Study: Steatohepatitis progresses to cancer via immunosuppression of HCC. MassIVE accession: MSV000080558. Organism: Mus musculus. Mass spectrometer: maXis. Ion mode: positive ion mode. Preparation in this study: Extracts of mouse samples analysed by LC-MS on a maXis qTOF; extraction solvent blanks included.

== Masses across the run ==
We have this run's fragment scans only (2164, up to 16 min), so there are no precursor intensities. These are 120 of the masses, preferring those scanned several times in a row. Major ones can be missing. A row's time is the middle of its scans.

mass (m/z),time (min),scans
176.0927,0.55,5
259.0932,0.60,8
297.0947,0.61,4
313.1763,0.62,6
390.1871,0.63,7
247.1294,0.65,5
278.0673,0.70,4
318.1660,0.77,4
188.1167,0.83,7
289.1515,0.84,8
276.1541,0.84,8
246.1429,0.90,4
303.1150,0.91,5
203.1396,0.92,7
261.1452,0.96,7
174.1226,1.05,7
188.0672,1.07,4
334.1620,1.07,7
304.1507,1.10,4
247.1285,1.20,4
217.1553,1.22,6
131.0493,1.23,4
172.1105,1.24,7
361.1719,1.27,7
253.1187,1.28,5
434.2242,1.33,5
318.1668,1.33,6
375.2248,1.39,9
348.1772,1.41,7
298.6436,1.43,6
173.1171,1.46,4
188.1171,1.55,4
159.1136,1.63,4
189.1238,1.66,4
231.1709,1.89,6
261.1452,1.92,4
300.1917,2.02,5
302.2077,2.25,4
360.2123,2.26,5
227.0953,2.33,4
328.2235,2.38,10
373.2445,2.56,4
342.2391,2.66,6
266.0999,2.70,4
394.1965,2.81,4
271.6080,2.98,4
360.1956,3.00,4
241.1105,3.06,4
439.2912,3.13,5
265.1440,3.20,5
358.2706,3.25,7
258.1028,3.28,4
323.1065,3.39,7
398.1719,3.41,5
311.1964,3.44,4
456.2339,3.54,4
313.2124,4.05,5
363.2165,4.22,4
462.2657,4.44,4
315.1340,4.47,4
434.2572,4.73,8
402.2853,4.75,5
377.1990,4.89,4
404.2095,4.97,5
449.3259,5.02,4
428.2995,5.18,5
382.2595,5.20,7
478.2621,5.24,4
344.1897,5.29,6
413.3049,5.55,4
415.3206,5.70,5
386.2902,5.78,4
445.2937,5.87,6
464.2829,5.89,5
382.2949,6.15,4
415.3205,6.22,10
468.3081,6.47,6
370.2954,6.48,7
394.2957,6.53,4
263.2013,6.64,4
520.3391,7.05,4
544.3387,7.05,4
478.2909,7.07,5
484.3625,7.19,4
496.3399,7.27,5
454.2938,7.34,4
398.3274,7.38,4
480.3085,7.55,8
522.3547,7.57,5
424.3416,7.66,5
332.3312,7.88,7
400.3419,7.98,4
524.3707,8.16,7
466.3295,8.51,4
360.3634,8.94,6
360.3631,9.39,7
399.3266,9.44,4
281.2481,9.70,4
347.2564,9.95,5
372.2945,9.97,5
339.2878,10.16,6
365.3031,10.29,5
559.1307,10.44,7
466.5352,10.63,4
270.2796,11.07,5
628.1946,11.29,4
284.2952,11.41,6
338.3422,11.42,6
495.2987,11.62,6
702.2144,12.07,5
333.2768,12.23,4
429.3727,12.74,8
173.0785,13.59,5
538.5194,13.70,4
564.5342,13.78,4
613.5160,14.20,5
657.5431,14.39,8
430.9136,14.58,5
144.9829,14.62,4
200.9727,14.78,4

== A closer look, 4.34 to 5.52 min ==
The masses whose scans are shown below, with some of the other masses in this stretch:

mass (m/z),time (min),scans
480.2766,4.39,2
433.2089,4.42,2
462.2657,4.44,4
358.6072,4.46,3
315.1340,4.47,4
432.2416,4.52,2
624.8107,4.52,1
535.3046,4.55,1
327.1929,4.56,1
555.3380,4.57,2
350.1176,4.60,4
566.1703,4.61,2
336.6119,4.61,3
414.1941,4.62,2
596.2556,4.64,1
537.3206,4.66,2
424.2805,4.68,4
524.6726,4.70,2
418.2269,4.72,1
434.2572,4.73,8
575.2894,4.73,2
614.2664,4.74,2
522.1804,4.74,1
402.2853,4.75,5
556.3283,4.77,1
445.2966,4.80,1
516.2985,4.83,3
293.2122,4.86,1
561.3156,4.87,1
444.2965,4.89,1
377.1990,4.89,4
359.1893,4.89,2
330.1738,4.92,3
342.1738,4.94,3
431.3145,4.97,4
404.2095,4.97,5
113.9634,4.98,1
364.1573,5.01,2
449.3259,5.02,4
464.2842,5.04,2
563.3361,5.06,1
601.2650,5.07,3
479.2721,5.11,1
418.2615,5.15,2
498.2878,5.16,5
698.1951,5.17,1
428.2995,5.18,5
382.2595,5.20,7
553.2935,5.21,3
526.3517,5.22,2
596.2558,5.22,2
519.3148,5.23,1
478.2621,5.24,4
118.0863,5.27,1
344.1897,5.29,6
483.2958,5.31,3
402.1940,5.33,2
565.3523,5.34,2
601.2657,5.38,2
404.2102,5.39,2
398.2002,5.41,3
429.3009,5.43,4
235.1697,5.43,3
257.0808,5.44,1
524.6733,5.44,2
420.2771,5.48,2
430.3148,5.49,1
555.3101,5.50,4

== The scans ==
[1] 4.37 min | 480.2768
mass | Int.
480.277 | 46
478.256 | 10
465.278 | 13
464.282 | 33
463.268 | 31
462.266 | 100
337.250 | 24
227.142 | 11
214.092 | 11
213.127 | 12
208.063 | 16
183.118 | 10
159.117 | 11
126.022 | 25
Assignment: [M+H-2H2O]+ of C26H45NO7S: Taurocholic acid, CC(CCC(=O)NCCS(=O)(=O)O)C1CCC2C3C(O)CC4CC(O)CCC4(C)C3CC(O)C12C, or an isomer much like it. Class: Steroids and steroid derivatives.
Fragment ions:
126.022 = C2H8NO3S+
159.117 = C12H15+
183.118 = C14H15+
213.127 = C15H17O+
214.092 = C10H16NO2S+
227.142 = C16H19O+
337.250 = C24H33O+
462.266 = C26H40NO4S+
480.277 = C26H42NO5S+ precursor
Possible structures for C26H45NO7S [M+H-2H2O]+ (probability):
Taurocholic acid, CC(CCC(=O)NCCS(=O)(=O)O)C1CCC2C3C(O)CC4CC(O)CCC4(C)C3CC(O)C12C: 0.24
taurohyocholic acid, CC(CCC(=O)NCCS(=O)(=O)O)C1CCC2C3C(O)C(O)C4CC(O)CCC4(C)C3CCC12C: 0.06
something else: 0.70

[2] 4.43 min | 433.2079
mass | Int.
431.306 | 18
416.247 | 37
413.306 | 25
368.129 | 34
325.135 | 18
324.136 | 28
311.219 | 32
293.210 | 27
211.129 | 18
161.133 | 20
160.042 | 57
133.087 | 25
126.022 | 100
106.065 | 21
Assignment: No formula scored well. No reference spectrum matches.

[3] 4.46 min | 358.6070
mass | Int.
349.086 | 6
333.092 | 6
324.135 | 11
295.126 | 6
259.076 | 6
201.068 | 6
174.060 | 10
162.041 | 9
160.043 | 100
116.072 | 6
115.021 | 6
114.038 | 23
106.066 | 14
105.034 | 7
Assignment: Fragments with one fitting formula: 116.072 C5H10NO2+, 106.066 C7H8N+. No formula scored well. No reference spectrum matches.

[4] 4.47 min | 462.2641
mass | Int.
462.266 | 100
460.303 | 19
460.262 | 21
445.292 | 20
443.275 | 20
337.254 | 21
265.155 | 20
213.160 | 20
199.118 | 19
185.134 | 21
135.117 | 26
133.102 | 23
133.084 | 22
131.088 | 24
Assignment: Tentative composition C26H40NO4S+. This scan alone may not settle the call.

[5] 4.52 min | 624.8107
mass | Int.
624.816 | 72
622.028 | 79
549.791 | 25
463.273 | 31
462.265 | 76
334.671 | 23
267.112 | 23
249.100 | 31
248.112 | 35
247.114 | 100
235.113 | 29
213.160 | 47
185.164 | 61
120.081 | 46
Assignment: No formula scored well. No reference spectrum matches.

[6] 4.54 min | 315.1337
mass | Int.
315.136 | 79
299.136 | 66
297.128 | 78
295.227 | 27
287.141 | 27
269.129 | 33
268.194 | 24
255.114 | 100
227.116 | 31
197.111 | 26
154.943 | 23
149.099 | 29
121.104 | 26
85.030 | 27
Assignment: Likely formula C17H18N2O4 ([M+H]+, ion C17H19N2O4+).

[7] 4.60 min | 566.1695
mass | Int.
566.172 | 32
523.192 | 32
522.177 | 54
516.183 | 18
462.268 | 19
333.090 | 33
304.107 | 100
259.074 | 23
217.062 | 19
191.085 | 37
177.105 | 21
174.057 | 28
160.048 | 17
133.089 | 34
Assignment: Likely formula C27H27N5O7S ([M+H]+, ion C27H28N5O7S+). This scan alone may not settle the call.
Fragment ions:
177.105 = C7H17N2OS+
522.177 = C26H28N5O5S+
566.172 = C27H28N5O7S+ precursor

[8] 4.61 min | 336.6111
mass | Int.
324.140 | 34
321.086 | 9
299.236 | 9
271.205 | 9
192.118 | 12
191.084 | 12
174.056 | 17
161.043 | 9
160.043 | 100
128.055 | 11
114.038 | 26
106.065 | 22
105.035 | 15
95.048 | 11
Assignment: No formula scored well. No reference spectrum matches.

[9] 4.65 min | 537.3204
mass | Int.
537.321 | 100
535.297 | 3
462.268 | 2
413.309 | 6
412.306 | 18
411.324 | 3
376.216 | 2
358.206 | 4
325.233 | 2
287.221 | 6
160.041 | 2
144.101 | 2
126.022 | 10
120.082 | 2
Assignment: Likely formula C25H48N2O8S ([M+H]+, ion C25H49N2O8S+).
Fragment ions:
120.082 = C8H10N+
126.022 = C2H8NO3S+
144.101 = C7H14NO2+
160.041 = C9H6NO2+
287.221 = C16H31O4+
358.206 = C18H32NO4S+
376.216 = C18H34NO5S+
411.324 = C23H43N2O4+
412.306 = C23H42NO5+
537.321 = C25H49N2O8S+ precursor
Possible structures for C25H48N2O8S [M+H]+ (probability):
C[N+](C)(C)CC(CC(=O)[O-])OC(=O)CCCCCCCCCCCCCCC(=O)NCCS(=O)(=O)O (in silico): 0.19
something else: 0.81

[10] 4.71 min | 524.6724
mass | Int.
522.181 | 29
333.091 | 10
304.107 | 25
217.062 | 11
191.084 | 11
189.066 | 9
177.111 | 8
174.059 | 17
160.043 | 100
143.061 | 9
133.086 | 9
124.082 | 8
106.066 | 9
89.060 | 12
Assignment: Fragments with one fitting formula: 106.066 C7H8N+, 89.060 C4H9O2+. No formula scored well. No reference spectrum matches.

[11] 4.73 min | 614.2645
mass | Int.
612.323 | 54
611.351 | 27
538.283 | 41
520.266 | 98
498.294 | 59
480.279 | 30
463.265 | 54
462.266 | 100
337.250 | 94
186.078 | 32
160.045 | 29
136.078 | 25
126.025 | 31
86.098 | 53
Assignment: Fragments with one fitting formula: 86.098 C5H12N+. No formula scored well. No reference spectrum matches.

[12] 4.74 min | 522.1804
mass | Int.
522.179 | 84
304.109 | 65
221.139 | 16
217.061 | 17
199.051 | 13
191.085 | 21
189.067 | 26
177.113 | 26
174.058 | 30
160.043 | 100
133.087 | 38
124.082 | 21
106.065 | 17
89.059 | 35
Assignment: Likely formula C26H27N5O5S ([M+H]+, ion C26H28N5O5S+).
Fragment ions:
106.065 = C7H8N+
160.043 = C6H10NO2S+
174.058 = C7H12NO2S+
189.067 = C10H9N2O2+
522.179 = C26H28N5O5S+ precursor
Possible structures for C26H27N5O5S [M+H]+ (probability):
Cc1cc(NS(=O)(=O)c2ccc(NC(=O)C(CC(C)C)N3C(=O)c4ccccc4C3=O)cc2)nc(C)n1: 0.38
something else: 0.62

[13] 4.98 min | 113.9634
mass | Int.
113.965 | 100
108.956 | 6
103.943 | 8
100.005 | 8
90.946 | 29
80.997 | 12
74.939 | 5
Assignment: Probably not a sample metabolite as such: iron adduct ion, FeC2H4NO+. This scan alone may not settle the call.

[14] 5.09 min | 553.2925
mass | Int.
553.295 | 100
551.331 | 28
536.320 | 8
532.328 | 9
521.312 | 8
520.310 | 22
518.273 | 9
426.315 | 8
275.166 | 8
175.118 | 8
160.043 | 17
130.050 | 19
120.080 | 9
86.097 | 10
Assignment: Fragments with one fitting formula: 86.097 C5H12N+. No formula scored well. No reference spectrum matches.

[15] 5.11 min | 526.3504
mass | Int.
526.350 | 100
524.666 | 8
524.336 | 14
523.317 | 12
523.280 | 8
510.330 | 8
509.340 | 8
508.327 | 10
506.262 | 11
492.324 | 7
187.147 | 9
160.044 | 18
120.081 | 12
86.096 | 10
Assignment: Tentative composition C32H48NO5+. Another ion of the same compound would help confirm this.

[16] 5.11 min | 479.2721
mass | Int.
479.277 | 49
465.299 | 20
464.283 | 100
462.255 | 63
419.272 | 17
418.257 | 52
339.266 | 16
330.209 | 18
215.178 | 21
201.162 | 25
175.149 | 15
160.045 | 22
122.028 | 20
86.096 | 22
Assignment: Fragments with one fitting formula: 86.096 C5H12N+. No formula scored well. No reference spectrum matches.

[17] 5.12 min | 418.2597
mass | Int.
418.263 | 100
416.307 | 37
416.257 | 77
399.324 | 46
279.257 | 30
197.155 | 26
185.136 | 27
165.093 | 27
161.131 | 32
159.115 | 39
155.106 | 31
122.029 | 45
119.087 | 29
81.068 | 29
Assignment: Tentative composition C21H40NO5S+. This scan alone may not settle the call.
Fragment ions:
119.087 = C9H11+
122.029 = C3H8NO2S+
155.106 = C9H15O2+
185.136 = C11H21S+
197.155 = C12H21O2+
418.263 = C21H40NO5S+ precursor

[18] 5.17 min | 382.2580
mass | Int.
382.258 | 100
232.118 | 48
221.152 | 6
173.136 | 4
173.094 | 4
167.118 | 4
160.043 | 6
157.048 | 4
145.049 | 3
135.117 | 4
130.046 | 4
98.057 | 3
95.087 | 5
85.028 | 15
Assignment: Tentative composition C21H36NO5+. This scan alone may not settle the call.
Fragment ions:
85.028 = C4H5O2+
95.087 = C7H11+
135.117 = C10H15+
145.049 = C6H9O4+
157.048 = C7H9O4+
221.152 = C14H21O2+
232.118 = C10H18NO5+
382.258 = C21H36NO5+ precursor

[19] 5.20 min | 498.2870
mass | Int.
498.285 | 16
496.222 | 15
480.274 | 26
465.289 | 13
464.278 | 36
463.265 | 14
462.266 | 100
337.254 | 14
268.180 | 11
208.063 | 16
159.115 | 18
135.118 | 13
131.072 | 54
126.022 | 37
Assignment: Likely Taurocholic acid, CC(CCC(=O)NCCS(=O)(=O)O)C1CCC2C3C(O)CC4CC(O)CCC4(C)C3CC(O)C12C or a close isomer (C26H45NO7S, [M+H-H2O]+).
Fragment ions:
126.022 = C2H8NO3S+
131.072 = C6H11O3+
135.118 = C10H15+
462.266 = C26H40NO4S+
480.274 = C26H42NO5S+
498.285 = C26H44NO6S+ precursor

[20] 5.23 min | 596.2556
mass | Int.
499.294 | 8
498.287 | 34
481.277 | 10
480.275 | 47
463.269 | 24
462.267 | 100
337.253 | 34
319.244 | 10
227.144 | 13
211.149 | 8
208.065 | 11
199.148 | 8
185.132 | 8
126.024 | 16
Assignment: [M+H]+ of C26H45NO10S2; a weak lead is 3-Sulfocholyltaurine, CC(CCC(=O)NCCS(=O)(=O)O)C1CCC2C3C(O)CC4CC(OS(=O)(=O)O)CCC4(C)C3CC(O)C12C or something close to it. Class: Steroids and steroid derivatives.
Fragment ions:
185.132 = C14H17+
199.148 = C15H19+
208.065 = C7H14NO4S+
211.149 = C16H19+
227.144 = C16H19O+
498.287 = C26H44NO6S+
499.294 = C26H43O9+
Possible structures for C26H45NO10S2 [M+H]+ (probability):
3-Sulfocholyltaurine, CC(CCC(=O)NCCS(=O)(=O)O)C1CCC2C3C(O)CC4CC(OS(=O)(=O)O)CCC4(C)C3CC(O)C12C: 0.32
CC(CCC(=O)NCCS(=O)(=O)O)C1CCC2C3C(OS(=O)(=O)O)CC4CC(O)CCC4(C)C3CC(O)C12C: 0.07
CC(CCC(=O)NCCS(=O)(=O)O)C1CCC2C3C(OS(=O)(=O)O)C(O)C4CC(O)CCC4(C)C3CCC12C: 0.03
something else: 0.58

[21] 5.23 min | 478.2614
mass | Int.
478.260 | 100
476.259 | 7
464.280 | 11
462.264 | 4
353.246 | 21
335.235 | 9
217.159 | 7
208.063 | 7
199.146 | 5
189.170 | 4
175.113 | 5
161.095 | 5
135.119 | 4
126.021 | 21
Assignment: Tentative composition C26H40NO5S+. This scan alone may not settle the call.
Fragment ions:
126.021 = C2H8NO3S+
135.119 = C10H15+
161.095 = C11H13O+
175.113 = C12H15O+
217.159 = C15H21O+
335.235 = C24H31O+
353.246 = C24H33O2+
478.260 = C26H40NO5S+ precursor

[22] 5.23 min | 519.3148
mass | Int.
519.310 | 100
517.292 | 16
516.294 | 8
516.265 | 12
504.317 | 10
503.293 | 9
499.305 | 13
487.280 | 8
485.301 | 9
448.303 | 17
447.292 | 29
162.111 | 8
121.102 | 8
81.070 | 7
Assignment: Fragments with one fitting formula: 121.102 C9H13+. No formula scored well. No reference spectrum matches.

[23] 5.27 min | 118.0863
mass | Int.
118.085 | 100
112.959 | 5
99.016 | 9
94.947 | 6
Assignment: Tentative composition C5H12NO2+.

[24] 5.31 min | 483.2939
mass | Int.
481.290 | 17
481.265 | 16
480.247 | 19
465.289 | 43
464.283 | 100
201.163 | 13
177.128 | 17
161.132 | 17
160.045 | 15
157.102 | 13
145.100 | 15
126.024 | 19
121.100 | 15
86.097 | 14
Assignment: Fragments with one fitting formula: 86.097 C5H12N+. No formula scored well. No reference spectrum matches.

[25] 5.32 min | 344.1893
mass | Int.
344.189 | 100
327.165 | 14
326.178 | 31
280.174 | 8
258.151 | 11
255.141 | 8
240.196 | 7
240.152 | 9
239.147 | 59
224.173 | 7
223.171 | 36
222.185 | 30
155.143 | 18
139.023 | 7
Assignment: Likely formula C17H29NO4S ([M+H]+, ion C17H30NO4S+).
Fragment ions:
139.023 = C7H7OS+
155.143 = C10H19O+
222.185 = C14H24NO+
223.171 = C14H23O2+
239.147 = C14H23OS+
240.196 = C14H26NO2+
255.141 = C14H23O2S+
280.174 = C16H26NOS+
326.178 = C17H28NO3S+
327.165 = C17H27O4S+
344.189 = C17H30NO4S+ precursor

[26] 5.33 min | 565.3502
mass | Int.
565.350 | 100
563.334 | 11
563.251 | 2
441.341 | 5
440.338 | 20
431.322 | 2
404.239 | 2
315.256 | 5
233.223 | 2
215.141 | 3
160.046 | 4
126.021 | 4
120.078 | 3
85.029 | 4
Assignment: Likely formula C27H52N2O8S ([M+H]+, ion C27H53N2O8S+). This scan alone may not settle the call.
Fragment ions:
85.029 = C4H5O2+
126.021 = C2H8NO3S+
233.223 = C12H29N2O2+
315.256 = C18H35O4+
431.322 = C24H47O4S+
440.338 = C25H46NO5+
565.350 = C27H53N2O8S+ precursor
Possible structures for C27H52N2O8S [M+H]+ (probability):
C[N+](C)(C)CC(CC(=O)[O-])OC(=O)CCCCCCCCCCCCCCCCC(=O)NCCS(=O)(=O)O (in silico): 0.18
something else: 0.82

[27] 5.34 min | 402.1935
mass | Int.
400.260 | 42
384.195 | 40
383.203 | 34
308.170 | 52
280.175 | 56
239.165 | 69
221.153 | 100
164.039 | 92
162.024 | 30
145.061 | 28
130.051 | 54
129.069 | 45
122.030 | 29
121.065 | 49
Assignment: Tentative composition C19H32NO6S+.
Fragment ions:
121.065 = C8H9O+
129.069 = C10H9+
130.051 = C5H8NO3+
162.024 = C5H8NO3S+
164.039 = C5H10NO3S+
221.153 = C14H21O2+
239.165 = C14H23O3+
308.170 = C17H26NO2S+

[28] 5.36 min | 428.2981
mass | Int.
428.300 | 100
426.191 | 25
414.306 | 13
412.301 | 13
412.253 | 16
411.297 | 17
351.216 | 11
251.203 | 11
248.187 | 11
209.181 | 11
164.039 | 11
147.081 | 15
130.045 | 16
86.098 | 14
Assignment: Tentative composition C23H42NO6+. This scan alone may not settle the call.

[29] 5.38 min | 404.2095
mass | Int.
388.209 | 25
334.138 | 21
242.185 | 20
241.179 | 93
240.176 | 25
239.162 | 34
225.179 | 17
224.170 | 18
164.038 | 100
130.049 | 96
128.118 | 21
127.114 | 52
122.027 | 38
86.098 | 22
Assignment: Tentative composition C19H34NO6S+.
Fragment ions:
86.098 = C5H12N+
122.027 = C3H8NO2S+
127.114 = C8H15O+
130.049 = C5H8NO3+
164.038 = C5H10NO3S+
240.176 = C17H22N+
241.179 = C14H25O3+

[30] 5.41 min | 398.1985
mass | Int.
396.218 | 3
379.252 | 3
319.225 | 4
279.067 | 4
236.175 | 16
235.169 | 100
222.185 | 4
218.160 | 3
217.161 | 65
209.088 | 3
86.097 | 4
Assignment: Tentative composition C20H32NO5S+.
Fragment ions:
222.185 = C14H24NO+
235.169 = C15H23O2+

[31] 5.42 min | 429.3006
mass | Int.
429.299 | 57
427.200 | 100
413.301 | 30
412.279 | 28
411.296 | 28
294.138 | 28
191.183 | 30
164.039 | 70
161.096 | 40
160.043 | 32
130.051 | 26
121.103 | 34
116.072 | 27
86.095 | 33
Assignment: Fragments with one fitting formula: 116.072 C5H10NO2+, 86.095 C5H12N+. No formula scored well. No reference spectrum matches.

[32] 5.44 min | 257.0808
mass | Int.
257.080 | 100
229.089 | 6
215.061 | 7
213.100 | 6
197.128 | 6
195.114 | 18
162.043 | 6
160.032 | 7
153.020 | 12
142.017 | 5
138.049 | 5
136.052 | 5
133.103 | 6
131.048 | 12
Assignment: Tentative composition C15H13O4+.

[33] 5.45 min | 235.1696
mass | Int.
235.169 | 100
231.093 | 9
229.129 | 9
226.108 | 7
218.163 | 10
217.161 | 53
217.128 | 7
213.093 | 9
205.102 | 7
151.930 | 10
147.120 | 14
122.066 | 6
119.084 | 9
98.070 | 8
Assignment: Ion formula C15H23O2+; adduct and structure open.

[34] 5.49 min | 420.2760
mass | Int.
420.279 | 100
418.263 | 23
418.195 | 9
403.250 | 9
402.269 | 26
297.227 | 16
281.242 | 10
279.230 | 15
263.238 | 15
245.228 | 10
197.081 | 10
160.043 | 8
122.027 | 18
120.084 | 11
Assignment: Tentative composition C24H38NO5+. This scan alone may not settle the call.

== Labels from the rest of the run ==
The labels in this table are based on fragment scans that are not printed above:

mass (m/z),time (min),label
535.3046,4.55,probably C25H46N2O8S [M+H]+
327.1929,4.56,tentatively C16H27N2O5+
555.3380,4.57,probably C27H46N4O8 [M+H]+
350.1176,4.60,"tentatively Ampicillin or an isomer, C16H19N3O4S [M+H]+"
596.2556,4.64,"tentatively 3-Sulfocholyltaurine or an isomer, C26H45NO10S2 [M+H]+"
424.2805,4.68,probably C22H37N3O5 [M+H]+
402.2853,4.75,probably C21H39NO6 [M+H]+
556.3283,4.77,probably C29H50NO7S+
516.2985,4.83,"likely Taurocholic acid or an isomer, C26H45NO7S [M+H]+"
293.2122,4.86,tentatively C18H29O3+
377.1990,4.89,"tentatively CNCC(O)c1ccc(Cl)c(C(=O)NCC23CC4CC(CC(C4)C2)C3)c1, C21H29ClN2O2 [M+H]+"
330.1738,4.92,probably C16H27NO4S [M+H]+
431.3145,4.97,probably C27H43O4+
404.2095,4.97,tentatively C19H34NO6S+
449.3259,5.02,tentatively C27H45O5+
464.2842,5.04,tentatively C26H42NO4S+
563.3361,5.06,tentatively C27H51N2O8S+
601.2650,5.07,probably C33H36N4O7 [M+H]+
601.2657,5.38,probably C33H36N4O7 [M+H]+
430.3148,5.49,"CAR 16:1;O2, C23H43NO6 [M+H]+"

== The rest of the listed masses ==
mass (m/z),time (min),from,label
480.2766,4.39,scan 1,"Taurocholic acid or an isomer, C26H45NO7S [M+H-2H2O]+"
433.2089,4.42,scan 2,unknown
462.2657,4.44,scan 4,tentatively C26H40NO4S+
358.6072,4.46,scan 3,unknown
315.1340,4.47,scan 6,probably C17H18N2O4 [M+H]+
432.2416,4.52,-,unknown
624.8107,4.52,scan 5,unknown
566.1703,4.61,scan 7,probably C27H27N5O7S [M+H]+
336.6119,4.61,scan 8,unknown
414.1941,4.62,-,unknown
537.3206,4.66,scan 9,probably C25H48N2O8S [M+H]+
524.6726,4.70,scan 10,unknown
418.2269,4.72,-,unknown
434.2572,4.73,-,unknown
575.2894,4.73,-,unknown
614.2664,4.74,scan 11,unknown
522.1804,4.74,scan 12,probably C26H27N5O5S [M+H]+
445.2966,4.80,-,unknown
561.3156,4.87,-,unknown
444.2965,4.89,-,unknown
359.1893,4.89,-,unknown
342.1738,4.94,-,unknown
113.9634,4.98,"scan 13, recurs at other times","probably an iron adduct ion (perhaps background, or a peak's tail)"
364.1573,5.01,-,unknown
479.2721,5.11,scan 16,unknown
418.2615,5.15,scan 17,tentatively C21H40NO5S+
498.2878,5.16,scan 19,"likely Taurocholic acid or an isomer, C26H45NO7S [M+H-H2O]+"
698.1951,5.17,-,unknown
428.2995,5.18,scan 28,tentatively C23H42NO6+
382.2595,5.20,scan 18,tentatively C21H36NO5+
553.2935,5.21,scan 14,unknown
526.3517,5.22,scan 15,tentatively C32H48NO5+
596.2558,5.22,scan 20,"tentatively 3-Sulfocholyltaurine or an isomer, C26H45NO10S2 [M+H]+"
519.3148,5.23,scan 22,unknown
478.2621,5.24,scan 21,tentatively C26H40NO5S+
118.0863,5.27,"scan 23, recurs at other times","tentatively C5H12NO2+ (perhaps background, or a peak's tail)"
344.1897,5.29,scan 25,probably C17H29NO4S [M+H]+
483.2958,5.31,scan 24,unknown
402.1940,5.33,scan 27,tentatively C19H32NO6S+
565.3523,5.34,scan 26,probably C27H52N2O8S [M+H]+
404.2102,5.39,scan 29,tentatively C19H34NO6S+
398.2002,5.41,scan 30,tentatively C20H32NO5S+
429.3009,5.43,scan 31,unknown
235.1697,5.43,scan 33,probably C15H23O2+
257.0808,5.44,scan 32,tentatively C15H13O4+
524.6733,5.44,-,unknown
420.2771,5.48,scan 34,tentatively C24H38NO5+
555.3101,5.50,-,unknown